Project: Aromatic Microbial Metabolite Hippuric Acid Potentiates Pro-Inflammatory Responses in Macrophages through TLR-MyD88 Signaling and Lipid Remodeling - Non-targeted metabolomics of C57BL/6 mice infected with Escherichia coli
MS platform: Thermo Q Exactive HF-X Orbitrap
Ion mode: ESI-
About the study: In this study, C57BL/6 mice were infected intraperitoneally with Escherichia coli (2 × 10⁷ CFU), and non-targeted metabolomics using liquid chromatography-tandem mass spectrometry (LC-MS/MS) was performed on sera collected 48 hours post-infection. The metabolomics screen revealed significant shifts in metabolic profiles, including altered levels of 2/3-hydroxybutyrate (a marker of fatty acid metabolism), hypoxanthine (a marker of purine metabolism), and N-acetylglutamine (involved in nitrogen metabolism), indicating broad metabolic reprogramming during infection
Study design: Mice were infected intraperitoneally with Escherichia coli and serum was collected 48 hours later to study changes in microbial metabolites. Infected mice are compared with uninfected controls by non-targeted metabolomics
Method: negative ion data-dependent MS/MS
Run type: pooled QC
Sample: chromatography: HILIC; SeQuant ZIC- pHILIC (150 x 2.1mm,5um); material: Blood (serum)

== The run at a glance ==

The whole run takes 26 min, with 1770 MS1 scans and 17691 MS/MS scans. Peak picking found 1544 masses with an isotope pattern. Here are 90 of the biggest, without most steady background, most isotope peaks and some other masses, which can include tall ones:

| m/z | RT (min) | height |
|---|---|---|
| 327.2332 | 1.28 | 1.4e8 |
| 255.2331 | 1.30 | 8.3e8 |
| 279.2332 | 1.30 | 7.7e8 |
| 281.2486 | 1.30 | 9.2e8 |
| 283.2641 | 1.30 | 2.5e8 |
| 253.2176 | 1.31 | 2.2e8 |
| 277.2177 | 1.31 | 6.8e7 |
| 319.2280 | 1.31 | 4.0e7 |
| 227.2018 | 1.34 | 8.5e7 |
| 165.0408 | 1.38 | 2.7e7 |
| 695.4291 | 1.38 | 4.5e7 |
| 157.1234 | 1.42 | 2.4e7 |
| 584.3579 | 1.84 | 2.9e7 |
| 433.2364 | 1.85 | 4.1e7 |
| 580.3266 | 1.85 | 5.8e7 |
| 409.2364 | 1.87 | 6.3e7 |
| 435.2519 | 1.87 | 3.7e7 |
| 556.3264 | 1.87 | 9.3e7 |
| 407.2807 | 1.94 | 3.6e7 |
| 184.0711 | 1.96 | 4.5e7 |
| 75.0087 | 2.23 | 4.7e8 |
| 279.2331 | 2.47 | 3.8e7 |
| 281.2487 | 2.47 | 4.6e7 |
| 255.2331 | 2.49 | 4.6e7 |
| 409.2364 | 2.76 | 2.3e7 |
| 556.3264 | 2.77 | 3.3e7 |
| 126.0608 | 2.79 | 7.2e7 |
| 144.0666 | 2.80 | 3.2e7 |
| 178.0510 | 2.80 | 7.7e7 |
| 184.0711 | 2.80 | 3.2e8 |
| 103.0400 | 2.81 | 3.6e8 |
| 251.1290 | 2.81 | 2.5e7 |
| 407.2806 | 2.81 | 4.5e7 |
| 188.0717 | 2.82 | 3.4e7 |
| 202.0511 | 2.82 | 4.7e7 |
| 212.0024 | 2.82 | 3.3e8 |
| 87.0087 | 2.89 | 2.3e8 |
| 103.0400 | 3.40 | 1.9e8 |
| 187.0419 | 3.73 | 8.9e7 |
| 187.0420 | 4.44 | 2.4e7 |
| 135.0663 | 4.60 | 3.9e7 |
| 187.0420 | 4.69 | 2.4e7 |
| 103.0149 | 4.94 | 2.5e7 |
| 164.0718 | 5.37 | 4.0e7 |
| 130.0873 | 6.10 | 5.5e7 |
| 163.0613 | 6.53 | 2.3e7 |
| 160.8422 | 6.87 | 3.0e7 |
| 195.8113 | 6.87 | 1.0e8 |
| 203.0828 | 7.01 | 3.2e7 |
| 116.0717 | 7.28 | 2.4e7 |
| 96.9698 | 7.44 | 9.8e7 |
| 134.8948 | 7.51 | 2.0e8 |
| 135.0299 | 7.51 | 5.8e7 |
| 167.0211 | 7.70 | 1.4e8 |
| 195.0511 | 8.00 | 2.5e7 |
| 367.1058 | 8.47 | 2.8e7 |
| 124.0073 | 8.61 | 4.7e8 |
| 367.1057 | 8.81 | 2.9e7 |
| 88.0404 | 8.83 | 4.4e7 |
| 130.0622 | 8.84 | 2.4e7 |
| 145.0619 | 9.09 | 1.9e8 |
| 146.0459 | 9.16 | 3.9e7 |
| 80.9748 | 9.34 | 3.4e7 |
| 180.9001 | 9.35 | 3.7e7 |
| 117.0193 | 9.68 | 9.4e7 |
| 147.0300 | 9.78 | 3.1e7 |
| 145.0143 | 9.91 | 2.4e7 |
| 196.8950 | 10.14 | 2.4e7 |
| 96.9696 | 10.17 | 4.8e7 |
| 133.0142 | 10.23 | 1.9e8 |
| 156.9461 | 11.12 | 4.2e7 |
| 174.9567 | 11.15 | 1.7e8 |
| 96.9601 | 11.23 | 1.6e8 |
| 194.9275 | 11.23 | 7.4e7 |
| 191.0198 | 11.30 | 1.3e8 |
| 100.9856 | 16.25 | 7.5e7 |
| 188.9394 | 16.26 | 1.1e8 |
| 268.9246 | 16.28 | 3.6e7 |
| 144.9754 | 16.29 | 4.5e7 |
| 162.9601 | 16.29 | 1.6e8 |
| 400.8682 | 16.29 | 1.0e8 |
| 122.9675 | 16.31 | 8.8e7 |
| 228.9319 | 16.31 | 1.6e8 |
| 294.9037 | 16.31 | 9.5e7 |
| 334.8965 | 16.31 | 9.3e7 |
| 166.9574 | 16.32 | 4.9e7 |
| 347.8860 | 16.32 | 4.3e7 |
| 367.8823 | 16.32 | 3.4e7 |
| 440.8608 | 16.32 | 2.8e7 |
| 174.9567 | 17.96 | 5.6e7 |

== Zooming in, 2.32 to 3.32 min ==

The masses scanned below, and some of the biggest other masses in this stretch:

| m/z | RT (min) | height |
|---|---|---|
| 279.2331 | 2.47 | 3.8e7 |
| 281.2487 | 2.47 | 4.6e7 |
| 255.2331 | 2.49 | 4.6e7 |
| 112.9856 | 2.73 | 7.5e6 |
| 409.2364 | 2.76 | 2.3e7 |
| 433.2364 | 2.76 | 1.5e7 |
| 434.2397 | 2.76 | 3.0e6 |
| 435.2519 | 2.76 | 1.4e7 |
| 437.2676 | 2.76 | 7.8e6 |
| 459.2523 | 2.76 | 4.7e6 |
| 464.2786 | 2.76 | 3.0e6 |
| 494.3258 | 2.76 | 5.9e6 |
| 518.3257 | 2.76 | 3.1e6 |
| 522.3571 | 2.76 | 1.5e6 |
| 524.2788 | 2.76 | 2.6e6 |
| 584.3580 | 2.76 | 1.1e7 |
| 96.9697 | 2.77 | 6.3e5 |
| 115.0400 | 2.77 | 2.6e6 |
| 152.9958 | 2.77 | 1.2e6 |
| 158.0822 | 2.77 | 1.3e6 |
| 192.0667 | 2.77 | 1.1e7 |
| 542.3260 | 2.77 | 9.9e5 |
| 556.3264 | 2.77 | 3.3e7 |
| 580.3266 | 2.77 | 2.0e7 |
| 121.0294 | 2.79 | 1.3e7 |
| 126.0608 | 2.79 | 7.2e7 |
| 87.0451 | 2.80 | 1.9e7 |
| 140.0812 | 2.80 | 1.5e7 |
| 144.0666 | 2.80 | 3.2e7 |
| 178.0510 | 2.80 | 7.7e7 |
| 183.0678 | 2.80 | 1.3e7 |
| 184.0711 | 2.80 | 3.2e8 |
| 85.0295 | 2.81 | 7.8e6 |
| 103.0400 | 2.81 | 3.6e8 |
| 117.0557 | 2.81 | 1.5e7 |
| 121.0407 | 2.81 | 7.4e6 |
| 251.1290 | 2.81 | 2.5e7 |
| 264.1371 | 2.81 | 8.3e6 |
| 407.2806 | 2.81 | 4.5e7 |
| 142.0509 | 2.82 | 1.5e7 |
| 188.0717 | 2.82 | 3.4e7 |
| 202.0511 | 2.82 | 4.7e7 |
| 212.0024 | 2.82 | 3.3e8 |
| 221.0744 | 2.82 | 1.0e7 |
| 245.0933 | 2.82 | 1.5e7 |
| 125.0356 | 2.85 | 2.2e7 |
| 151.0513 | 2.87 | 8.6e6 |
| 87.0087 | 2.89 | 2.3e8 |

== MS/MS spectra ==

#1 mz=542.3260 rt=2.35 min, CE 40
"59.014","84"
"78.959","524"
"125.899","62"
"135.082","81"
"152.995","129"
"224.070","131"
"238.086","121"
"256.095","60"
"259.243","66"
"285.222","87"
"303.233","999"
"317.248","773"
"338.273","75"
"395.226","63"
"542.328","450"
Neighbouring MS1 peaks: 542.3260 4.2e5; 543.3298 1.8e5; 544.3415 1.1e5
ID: C28H49NO7P-; most likely C28H50NO7P as [M-H]-. No structure assigned. Confidence 0.91.
Annotated peaks:
- 542.328 C28H49NO7P- (precursor)
- 317.248 C21H33O2-
- 303.233 C20H31O2-
- 285.222 C20H29O-
- 259.243 C19H31-
- 256.095 C8H19NO6P-
- 224.070 C7H15NO5P-
- 152.995 C3H6O5P-
- 135.082 C9H11O-
- 78.959 O3P-
- 59.014 C2H3O2-

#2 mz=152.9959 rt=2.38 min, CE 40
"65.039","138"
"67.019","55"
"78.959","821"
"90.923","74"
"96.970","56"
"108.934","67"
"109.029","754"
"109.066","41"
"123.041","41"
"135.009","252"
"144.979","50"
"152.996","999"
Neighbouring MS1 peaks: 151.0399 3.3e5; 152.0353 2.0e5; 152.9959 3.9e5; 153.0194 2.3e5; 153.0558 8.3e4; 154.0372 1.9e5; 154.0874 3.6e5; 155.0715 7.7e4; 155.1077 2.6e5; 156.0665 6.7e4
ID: Comes out with scan 1, whose fragments include this mass, so it may be a piece formed before the scan. From this scan alone: Ion formula C3H6O5P-; adduct and structure open. Possibly formed in the source.

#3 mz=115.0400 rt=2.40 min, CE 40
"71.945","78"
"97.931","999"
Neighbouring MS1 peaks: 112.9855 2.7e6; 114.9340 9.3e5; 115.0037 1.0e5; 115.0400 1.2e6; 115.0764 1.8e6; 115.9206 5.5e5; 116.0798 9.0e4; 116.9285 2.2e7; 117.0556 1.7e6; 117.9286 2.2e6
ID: Ion formula C5H7O3-; adduct and structure open. This scan alone may not settle the call. The spectrum may be mixed.

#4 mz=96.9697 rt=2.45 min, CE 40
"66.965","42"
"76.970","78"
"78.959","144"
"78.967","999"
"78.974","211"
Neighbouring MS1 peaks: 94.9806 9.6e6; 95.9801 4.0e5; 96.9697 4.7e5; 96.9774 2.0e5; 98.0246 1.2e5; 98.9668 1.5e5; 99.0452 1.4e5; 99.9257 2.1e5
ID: Reads as inorganic or metal-containing ion. Confidence 0.80.

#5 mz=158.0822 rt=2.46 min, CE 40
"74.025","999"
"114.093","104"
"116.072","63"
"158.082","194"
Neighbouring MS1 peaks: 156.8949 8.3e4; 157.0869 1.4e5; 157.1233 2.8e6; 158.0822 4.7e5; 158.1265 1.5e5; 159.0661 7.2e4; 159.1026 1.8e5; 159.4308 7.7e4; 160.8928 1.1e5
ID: C7H12NO3-; most likely C7H13NO3 as [M-H]-. No structure assigned. Confidence 0.99.
Annotated peaks:
- 158.082 C7H12NO3- (precursor)
- 116.072 C5H10NO2-
- 114.093 C6H12NO-
- 74.025 C2H4NO2-
Possible structures for C7H13NO3 [M-H]- (probability):
- Isovalerylglycine, CC(C)CC(=O)NCC(=O)O: 8%
- Gly-C5:0, CCCCC(=O)NCC(=O)O: 7%
- 2-methylbutyrylglycine, CCC(C)C(=O)NCC(=O)O: 5%
- none of these: 80%

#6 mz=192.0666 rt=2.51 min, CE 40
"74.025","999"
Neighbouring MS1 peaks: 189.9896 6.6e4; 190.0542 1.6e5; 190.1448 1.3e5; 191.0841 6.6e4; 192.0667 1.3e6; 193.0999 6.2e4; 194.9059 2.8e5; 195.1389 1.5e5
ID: C10H10NO3-; most likely C10H11NO3 as [M-H]-. No structure assigned. This scan alone may not settle the call. Confidence 0.81.
Annotated peaks:
- 74.025 C2H4NO2-
Possible structures for C10H11NO3 [M-H]- (probability):
- Phenylacetylglycine, O=C(O)CNC(=O)Cc1ccccc1: 31%
- none of these: 69%

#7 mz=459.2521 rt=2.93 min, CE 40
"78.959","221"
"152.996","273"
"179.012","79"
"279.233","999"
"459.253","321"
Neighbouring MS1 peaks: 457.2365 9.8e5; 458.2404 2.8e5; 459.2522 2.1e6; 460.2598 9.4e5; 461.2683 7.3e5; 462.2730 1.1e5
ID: Ion formula probably C23H40O7P-. Confidence 0.50.
Annotated peaks:
- 459.253 C23H40O7P- (precursor)
- 279.233 C18H31O2-
- 179.012 C5H8O5P-
- 152.996 C3H6O5P-
- 78.959 O3P-

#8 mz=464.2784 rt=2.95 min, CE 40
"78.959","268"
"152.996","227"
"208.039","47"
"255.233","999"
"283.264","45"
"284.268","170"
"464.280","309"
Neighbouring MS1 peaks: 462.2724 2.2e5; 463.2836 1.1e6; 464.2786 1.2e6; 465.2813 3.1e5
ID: C22H43NO7P-; most likely C22H44NO7P as [M-H]-. No structure assigned. Confidence 0.76.
Annotated peaks:
- 464.280 C22H43NO7P- (precursor)
- 283.264 C18H35O2-
- 255.233 C16H31O2-
- 208.039 C6H11NO5P-
- 152.996 C3H6O5P-
- 78.959 O3P-

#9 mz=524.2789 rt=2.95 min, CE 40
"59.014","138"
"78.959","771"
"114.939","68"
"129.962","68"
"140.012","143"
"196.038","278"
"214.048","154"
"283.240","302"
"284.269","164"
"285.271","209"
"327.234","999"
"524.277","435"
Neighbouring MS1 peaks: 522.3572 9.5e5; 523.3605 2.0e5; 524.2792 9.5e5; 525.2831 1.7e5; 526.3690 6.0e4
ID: Lipid: LPE 22:6 (C27H44NO7P, [M-H]-).
Annotated peaks:
- 524.277 C27H43NO7P- (precursor)
- 327.234 C22H31O2-
- 214.048 C5H13NO6P-
- 196.038 C5H11NO5P-
- 140.012 C2H7NO4P-
- 78.959 O3P-
- 59.014 C2H3O2-

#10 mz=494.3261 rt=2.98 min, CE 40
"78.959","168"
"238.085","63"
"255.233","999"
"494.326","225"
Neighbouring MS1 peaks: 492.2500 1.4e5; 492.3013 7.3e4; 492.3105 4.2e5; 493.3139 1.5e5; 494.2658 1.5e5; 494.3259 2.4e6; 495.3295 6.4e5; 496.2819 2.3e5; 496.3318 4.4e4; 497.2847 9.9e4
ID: Ion formula C24H49NO7P-; adduct and structure open. Confidence 0.99.
Annotated peaks:
- 494.326 C24H49NO7P- (precursor)
- 255.233 C16H31O2-
- 238.085 C8H17NO5P-
- 78.959 O3P-

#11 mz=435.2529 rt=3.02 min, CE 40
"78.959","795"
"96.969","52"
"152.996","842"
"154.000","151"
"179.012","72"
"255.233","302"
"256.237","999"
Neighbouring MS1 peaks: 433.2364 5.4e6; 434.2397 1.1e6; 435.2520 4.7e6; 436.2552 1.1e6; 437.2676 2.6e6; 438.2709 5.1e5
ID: Ion formula probably C21H40O7P-. Confidence 0.82.
Annotated peaks:
- 255.233 C16H31O2-
- 179.012 C5H8O5P-
- 152.996 C3H6O5P-
- 96.969 H2O4P-
- 78.959 O3P-

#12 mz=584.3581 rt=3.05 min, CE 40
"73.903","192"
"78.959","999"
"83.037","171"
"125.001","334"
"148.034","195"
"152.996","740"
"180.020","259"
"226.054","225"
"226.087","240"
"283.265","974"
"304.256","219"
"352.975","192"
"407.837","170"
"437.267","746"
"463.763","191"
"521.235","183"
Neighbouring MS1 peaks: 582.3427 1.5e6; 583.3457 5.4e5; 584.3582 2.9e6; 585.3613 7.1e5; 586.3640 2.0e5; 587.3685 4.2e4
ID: Unknown.

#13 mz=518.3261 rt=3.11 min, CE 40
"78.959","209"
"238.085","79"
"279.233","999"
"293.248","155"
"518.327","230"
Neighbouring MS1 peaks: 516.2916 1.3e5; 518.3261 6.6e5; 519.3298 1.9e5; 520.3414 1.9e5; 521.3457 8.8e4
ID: Tentatively the lipid LPC 18:2 (C26H50NO7P, [M-H]-). Confidence 0.65.
Annotated peaks:
- 518.327 C26H49NO7P- (precursor)
- 293.248 C19H33O2-
- 279.233 C18H31O2-
- 238.085 C8H17NO5P-
- 78.959 O3P-

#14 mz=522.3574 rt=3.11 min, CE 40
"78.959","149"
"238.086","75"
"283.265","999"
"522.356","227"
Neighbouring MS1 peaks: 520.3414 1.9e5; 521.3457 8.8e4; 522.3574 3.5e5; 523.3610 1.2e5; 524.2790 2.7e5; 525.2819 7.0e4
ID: Tentatively the lipid LPC 18:0 (C26H54NO7P, [M-H]-). Confidence 0.56.
Annotated peaks:
- 522.356 C26H53NO7P- (precursor)
- 283.265 C18H35O2-
- 238.086 C8H17NO5P-
- 78.959 O3P-

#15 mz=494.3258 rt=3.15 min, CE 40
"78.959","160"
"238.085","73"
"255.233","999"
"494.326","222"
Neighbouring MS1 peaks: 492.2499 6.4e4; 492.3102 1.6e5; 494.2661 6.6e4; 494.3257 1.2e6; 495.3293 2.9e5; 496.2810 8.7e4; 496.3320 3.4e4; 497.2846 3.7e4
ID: C24H49NO7P-; most likely C24H50NO7P as [M-H]-. No structure assigned. Confidence 0.99.
Annotated peaks:
- 494.326 C24H49NO7P- (precursor)
- 255.233 C16H31O2-
- 238.085 C8H17NO5P-
- 78.959 O3P-

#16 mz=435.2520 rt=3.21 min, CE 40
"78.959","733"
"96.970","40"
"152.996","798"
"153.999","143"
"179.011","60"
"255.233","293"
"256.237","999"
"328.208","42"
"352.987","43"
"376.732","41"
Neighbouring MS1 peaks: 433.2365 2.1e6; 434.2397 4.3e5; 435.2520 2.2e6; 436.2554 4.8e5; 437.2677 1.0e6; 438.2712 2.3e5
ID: Ion formula probably C21H40O7P-. Confidence 0.82.
Annotated peaks:
- 255.233 C16H31O2-
- 179.011 C5H8O5P-
- 152.996 C3H6O5P-
- 96.970 H2O4P-
- 78.959 O3P-

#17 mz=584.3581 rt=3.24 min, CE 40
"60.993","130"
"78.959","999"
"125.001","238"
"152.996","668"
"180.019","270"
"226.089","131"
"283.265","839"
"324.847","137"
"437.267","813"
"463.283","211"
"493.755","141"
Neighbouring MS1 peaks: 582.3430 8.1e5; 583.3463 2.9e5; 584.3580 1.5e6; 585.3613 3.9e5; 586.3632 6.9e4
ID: Formula candidates: C27H55NO10P- 0.76. Under C27H55NO10P-: fragment formulas: 463.283 C23H44O7P-, 437.267 C21H42O7P-, 283.265 C18H35O2-, 152.996 C3H6O5P-, 125.001 C2H6O4P-, 78.959 O3P-, 60.993 CHO3-.

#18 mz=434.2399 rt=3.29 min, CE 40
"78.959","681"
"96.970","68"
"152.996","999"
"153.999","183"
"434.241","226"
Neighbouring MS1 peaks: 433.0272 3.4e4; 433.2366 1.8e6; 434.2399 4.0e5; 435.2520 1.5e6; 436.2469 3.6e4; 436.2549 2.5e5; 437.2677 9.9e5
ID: Probably LPA 18:2, C21H39O7P, as [M-H]-. What was isolated is the M+1 isotope of that ion. Confidence 0.90.

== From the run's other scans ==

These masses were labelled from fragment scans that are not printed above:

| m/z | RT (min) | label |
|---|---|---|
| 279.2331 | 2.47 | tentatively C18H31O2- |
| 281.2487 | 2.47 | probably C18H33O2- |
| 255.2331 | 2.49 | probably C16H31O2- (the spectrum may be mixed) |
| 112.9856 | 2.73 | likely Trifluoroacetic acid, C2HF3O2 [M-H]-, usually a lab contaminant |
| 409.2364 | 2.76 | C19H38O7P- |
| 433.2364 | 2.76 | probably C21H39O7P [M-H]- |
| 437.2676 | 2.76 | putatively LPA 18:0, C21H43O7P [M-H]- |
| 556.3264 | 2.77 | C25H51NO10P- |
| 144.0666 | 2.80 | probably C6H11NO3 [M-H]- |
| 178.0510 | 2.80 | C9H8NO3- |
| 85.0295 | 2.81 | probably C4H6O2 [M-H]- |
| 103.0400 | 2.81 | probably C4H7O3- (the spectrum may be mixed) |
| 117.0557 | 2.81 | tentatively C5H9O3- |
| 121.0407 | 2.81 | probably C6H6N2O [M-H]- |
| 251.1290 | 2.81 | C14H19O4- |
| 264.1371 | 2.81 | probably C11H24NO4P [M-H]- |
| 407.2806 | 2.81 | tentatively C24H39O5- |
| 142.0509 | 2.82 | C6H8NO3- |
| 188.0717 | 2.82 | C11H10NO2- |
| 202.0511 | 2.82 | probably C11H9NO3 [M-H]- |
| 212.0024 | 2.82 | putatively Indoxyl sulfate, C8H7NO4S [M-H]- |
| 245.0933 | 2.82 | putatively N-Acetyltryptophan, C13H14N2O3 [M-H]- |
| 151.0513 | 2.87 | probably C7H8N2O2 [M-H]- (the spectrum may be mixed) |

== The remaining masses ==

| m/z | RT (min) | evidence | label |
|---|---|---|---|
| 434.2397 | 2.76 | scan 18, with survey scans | probably an isotope peak of 433.2364 |
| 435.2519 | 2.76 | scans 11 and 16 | tentatively C21H40O7P- |
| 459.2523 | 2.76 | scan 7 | tentatively C23H40O7P- |
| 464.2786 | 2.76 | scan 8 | probably C22H44NO7P [M-H]- |
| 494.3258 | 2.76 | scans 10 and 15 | probably C24H50NO7P [M-H]- |
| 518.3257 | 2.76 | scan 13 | tentatively LPC 18:2, C26H50NO7P [M-H]- |
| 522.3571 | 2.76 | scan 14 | tentatively LPC 18:0, C26H54NO7P [M-H]- |
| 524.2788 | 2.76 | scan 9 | LPE 22:6, C27H44NO7P [M-H]- |
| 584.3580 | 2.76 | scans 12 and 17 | unknown |
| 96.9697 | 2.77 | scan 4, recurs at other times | probably an inorganic or metal-containing ion (perhaps background, or a peak's tail) |
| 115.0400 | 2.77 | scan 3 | probably C5H7O3- (the spectrum may be mixed) |
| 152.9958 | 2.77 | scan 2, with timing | C3H6O5P-, probably an in-source fragment of the molecule that gives 464.2786 (C22H44NO7P) |
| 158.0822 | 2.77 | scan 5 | probably C7H13NO3 [M-H]- |
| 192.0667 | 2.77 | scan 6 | probably C10H11NO3 [M-H]- |
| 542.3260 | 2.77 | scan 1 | probably C28H50NO7P [M-H]- |
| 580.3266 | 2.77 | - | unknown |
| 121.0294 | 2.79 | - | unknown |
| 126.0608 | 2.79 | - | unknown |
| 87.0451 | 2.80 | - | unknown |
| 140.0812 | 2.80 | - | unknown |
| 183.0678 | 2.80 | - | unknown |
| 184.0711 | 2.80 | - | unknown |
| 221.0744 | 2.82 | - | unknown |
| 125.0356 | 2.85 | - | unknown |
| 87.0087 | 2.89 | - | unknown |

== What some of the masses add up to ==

- At 2.76 min, 2 masses probably come from one molecule, C22H44NO7P: 464.2786 [M-H]- and 152.9958 fragment.